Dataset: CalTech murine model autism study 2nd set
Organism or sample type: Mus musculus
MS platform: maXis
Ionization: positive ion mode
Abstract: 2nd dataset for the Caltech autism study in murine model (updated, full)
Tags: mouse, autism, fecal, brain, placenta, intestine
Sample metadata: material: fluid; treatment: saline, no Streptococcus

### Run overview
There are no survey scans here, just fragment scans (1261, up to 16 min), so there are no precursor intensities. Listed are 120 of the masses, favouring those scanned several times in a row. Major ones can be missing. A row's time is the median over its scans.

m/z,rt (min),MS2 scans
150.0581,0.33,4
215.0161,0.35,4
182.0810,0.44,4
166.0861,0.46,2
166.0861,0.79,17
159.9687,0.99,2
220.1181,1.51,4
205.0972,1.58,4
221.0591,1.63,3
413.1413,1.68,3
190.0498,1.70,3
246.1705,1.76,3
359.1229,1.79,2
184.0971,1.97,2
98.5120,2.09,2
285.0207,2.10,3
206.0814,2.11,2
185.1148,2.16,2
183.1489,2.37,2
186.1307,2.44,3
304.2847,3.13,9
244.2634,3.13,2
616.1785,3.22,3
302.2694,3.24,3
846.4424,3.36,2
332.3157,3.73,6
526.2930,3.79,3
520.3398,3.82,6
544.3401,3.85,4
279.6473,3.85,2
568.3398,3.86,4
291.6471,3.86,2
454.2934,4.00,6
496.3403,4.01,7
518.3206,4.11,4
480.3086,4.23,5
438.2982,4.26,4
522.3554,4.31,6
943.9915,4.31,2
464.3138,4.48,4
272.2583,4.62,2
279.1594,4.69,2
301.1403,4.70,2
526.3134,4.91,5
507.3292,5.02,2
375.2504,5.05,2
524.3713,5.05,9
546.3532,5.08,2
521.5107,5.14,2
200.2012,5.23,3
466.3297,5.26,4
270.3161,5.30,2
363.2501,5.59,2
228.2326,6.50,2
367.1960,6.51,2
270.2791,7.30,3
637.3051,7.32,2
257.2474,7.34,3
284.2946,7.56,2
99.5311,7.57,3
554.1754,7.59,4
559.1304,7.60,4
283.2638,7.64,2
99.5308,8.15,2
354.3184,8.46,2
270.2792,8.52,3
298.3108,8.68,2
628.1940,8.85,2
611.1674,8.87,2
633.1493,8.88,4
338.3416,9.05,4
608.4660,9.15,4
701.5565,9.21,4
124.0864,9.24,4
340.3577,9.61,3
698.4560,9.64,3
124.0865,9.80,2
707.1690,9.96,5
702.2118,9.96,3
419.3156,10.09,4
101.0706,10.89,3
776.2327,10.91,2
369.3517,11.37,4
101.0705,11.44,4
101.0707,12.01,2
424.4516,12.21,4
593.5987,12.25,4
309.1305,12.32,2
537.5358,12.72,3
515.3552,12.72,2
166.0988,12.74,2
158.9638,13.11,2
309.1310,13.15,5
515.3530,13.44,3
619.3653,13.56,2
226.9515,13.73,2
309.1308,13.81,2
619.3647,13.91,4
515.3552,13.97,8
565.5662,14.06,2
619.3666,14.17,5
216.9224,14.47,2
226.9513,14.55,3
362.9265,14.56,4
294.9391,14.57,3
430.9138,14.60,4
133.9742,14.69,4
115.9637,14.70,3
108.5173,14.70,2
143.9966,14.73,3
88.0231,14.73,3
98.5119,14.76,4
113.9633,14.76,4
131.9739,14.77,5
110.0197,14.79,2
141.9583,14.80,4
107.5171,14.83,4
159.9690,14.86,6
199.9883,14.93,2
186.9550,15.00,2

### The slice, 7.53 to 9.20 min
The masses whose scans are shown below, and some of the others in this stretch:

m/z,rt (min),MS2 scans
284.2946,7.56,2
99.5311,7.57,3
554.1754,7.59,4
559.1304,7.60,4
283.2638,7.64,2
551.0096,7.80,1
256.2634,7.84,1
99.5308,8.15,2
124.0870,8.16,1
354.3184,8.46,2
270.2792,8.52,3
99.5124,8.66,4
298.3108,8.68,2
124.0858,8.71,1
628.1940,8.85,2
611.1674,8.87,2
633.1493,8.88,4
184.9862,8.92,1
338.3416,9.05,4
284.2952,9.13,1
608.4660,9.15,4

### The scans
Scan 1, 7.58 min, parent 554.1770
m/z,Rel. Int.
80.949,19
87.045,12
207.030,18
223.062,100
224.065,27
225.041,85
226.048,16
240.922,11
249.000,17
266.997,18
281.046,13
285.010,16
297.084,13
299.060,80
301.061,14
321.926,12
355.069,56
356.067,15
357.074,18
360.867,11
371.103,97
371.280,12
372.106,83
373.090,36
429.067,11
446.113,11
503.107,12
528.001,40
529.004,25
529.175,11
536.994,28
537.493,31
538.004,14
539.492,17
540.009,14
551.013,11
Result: Reads as siloxane background ion. This scan alone may not settle the call.

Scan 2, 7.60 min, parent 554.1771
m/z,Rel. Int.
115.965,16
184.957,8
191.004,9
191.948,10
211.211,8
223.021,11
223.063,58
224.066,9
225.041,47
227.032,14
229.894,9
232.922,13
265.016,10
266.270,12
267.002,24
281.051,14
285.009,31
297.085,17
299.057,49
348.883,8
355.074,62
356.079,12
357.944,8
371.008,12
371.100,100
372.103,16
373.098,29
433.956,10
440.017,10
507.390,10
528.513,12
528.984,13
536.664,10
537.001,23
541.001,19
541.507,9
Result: Reads as siloxane background ion. This scan alone may not settle the call.

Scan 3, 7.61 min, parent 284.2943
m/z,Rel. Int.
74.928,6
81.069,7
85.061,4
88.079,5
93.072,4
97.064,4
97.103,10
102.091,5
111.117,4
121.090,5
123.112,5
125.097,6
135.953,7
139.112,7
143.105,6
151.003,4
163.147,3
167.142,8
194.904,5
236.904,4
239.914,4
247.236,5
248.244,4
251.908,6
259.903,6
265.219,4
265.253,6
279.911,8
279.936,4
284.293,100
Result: Ion formula probably C18H38NO+.

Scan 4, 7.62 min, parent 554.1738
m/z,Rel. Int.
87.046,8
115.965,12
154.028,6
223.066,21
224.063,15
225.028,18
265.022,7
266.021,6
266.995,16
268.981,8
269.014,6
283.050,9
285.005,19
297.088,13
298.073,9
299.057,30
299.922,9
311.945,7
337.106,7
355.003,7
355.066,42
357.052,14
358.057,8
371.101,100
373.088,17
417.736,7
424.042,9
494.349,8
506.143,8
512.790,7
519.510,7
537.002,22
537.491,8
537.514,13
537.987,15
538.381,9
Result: Reads as siloxane background ion. This scan alone may not settle the call.

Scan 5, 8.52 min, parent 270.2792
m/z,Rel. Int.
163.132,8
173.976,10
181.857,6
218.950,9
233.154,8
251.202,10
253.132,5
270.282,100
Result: Ion formula probably C17H36NO+. This scan alone may not settle the call.

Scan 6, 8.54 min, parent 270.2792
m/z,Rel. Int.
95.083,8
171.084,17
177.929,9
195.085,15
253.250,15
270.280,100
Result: The ion is C17H36NO+.

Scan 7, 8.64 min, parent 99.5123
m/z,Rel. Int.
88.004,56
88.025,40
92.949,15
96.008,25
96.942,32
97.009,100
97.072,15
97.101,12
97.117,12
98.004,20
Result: No confident match or formula.

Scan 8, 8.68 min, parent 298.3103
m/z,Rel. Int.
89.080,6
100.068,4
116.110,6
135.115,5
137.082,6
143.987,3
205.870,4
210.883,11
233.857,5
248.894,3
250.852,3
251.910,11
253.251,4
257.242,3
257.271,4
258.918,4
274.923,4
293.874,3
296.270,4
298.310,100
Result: Ion formula probably C19H40NO+.

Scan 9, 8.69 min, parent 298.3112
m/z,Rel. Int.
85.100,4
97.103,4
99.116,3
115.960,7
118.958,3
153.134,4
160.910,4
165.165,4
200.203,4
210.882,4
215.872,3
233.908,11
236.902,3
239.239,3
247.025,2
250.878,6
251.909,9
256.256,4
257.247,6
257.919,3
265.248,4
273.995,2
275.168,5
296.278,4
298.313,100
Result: Ion formula probably C19H40NO+.

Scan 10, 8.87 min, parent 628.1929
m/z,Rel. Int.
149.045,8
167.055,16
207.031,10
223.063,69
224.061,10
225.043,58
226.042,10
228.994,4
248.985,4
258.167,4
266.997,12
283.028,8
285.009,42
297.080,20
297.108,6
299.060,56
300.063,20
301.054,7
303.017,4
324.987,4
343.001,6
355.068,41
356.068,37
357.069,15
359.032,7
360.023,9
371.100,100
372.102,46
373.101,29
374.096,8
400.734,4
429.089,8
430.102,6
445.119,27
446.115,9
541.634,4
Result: Reads as siloxane background ion.

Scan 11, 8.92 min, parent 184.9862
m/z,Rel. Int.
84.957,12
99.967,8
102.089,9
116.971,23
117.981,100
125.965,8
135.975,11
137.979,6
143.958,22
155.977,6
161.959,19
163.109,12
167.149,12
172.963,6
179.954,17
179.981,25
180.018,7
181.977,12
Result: Reads as inorganic or metal-containing ion. This scan alone may not settle the call.

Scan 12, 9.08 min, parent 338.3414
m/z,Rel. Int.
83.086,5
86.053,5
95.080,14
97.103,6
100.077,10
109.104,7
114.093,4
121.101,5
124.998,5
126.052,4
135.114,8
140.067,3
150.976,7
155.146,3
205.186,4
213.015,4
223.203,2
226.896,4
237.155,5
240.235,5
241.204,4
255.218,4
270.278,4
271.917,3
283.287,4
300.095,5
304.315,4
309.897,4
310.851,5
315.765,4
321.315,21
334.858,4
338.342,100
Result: Likely formula C22H43NO ([M+H]+, ion C22H44NO+).

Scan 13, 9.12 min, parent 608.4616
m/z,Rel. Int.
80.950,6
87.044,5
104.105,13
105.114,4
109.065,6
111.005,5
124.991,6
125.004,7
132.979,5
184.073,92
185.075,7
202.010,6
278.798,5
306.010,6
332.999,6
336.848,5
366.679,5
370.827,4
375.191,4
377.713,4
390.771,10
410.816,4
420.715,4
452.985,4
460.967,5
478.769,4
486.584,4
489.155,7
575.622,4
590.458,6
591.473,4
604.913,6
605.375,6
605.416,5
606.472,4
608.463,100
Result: Likely formula C32H66NO7P ([M+H]+, ion C32H67NO7P+).
Peaks:
87.044 = C4H7O2+
109.065 = C7H9O+
184.073 = C5H15NO4P+
590.458 = C32H65NO6P+
608.463 = precursor

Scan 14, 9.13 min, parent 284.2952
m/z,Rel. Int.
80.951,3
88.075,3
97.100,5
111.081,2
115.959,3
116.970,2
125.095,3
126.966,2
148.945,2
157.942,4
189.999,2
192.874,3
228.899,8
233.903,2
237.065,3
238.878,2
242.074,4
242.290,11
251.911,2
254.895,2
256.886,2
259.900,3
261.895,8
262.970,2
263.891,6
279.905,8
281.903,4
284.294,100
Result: Ion formula probably C18H38NO+.

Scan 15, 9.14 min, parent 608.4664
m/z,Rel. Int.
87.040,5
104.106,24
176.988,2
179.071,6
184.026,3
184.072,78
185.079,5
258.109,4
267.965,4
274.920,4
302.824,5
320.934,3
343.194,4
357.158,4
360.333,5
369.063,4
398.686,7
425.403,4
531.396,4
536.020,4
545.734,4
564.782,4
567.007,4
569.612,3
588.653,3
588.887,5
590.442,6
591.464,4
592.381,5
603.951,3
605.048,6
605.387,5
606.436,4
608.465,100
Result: [M+H]+ of LPC 24:0, C32H66NO7P (rule-based lipid annotation).
Peaks:
179.071 = C10H11O3+
258.109 = C8H21NO6P+
608.465 = precursor

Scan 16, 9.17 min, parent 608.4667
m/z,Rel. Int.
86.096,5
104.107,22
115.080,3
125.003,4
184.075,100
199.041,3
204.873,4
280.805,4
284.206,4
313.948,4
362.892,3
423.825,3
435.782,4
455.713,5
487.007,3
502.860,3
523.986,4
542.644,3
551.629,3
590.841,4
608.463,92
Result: lysophosphatidylcholine; LPC 24:0; C32H66NO7P; [M+H]+.
Peaks:
86.096 = C5H12N+
104.107 = C5H14NO+
608.463 = precursor

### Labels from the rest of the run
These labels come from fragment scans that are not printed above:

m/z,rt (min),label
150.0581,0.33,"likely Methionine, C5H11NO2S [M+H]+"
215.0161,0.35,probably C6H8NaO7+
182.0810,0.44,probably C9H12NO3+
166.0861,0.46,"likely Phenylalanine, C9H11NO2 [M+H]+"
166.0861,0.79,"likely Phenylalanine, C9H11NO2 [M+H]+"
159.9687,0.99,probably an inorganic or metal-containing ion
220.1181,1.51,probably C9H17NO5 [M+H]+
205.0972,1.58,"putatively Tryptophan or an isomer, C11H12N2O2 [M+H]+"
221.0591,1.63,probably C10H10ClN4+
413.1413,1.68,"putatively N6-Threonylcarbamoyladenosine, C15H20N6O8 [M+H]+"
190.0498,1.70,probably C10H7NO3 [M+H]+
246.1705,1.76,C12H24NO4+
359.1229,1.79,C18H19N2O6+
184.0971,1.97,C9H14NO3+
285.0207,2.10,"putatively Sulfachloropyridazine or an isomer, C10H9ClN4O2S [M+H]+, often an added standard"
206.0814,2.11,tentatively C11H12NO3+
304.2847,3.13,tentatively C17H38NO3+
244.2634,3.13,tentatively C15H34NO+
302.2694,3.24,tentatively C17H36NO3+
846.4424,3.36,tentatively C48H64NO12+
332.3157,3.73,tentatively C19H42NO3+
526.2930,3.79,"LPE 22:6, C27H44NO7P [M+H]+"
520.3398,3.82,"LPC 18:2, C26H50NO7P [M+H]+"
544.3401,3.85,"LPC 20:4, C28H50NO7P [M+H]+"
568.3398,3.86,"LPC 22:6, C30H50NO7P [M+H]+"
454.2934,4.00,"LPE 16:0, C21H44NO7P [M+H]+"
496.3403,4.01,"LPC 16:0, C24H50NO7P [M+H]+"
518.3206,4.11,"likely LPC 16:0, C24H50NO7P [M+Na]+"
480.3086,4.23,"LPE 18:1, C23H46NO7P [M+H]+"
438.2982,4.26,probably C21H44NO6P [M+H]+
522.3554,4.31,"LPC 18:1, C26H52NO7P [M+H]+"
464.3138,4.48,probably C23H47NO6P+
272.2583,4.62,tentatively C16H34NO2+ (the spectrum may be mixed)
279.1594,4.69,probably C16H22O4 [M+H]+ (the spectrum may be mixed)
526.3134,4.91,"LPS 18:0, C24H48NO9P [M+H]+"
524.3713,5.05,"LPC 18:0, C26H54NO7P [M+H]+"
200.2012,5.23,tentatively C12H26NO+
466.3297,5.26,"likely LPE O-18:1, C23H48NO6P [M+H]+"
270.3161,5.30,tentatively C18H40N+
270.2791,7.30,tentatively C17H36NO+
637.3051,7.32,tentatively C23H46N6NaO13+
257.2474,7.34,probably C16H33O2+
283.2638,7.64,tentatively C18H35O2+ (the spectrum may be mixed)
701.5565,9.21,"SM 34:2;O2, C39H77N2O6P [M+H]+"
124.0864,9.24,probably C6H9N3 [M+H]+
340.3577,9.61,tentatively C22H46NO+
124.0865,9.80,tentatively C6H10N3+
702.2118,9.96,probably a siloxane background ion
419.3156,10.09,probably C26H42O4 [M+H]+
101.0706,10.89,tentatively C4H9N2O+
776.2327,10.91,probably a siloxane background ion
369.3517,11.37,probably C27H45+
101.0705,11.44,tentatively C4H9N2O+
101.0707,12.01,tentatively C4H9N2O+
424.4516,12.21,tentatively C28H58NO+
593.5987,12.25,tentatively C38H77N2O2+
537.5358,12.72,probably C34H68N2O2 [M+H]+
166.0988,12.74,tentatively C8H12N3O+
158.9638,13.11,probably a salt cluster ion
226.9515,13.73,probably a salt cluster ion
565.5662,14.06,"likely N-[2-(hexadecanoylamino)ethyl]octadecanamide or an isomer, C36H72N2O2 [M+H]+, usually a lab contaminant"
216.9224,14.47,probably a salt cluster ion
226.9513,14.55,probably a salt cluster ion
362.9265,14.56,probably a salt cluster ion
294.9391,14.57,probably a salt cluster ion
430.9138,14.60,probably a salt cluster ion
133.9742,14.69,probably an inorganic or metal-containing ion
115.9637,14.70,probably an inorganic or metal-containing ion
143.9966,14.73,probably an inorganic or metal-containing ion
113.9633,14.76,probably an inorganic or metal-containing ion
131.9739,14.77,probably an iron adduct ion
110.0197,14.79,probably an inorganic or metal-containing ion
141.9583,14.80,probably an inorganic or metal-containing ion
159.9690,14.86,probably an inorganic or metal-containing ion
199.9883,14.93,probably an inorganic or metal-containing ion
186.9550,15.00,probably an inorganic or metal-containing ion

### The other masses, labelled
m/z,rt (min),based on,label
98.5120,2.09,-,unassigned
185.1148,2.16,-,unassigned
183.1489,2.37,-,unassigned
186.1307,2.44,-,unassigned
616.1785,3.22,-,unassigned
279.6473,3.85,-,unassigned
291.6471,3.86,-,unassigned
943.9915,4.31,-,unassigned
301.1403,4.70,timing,probably [M+Na]+ of the molecule that gives 279.1594 (C16H22O4)
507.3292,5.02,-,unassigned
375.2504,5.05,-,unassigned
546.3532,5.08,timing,probably [M+Na]+ of the molecule that gives 524.3713 (LPC 18:0)
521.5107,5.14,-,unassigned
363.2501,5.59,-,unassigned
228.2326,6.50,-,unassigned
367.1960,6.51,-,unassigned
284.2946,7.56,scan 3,tentatively C18H38NO+
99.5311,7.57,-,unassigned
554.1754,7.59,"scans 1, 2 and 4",probably a siloxane background ion
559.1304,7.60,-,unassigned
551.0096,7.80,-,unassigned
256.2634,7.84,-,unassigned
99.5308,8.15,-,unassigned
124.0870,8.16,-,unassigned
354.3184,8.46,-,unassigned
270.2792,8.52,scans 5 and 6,tentatively C17H36NO+
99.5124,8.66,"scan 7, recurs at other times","unassigned (perhaps background, or a peak's tail)"
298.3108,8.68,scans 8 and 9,tentatively C19H40NO+
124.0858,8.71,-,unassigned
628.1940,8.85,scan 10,probably a siloxane background ion
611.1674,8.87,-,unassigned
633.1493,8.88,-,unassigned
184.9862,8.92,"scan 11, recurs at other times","probably an inorganic or metal-containing ion (perhaps background, or a peak's tail)"
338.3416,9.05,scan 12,probably C22H43NO [M+H]+
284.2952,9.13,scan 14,tentatively C18H38NO+
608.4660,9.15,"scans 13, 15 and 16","LPC 24:0, C32H66NO7P [M+H]+"
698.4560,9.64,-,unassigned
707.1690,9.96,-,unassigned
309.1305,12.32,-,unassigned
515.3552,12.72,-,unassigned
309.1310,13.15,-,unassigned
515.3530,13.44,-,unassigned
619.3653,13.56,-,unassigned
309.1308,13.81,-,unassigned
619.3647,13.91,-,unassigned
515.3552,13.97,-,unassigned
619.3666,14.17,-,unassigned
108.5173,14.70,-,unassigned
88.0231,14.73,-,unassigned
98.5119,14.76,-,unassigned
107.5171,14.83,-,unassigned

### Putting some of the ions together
- At 4.69 min, 2 masses probably come from one molecule, C16H22O4: 279.1594 [M+H]+ and 301.1403 [M+Na]+.
- At 5.05 min, 2 masses probably come from one molecule, LPC 18:0 (C26H54NO7P): 524.3713 [M+H]+ and 546.3532 [M+Na]+.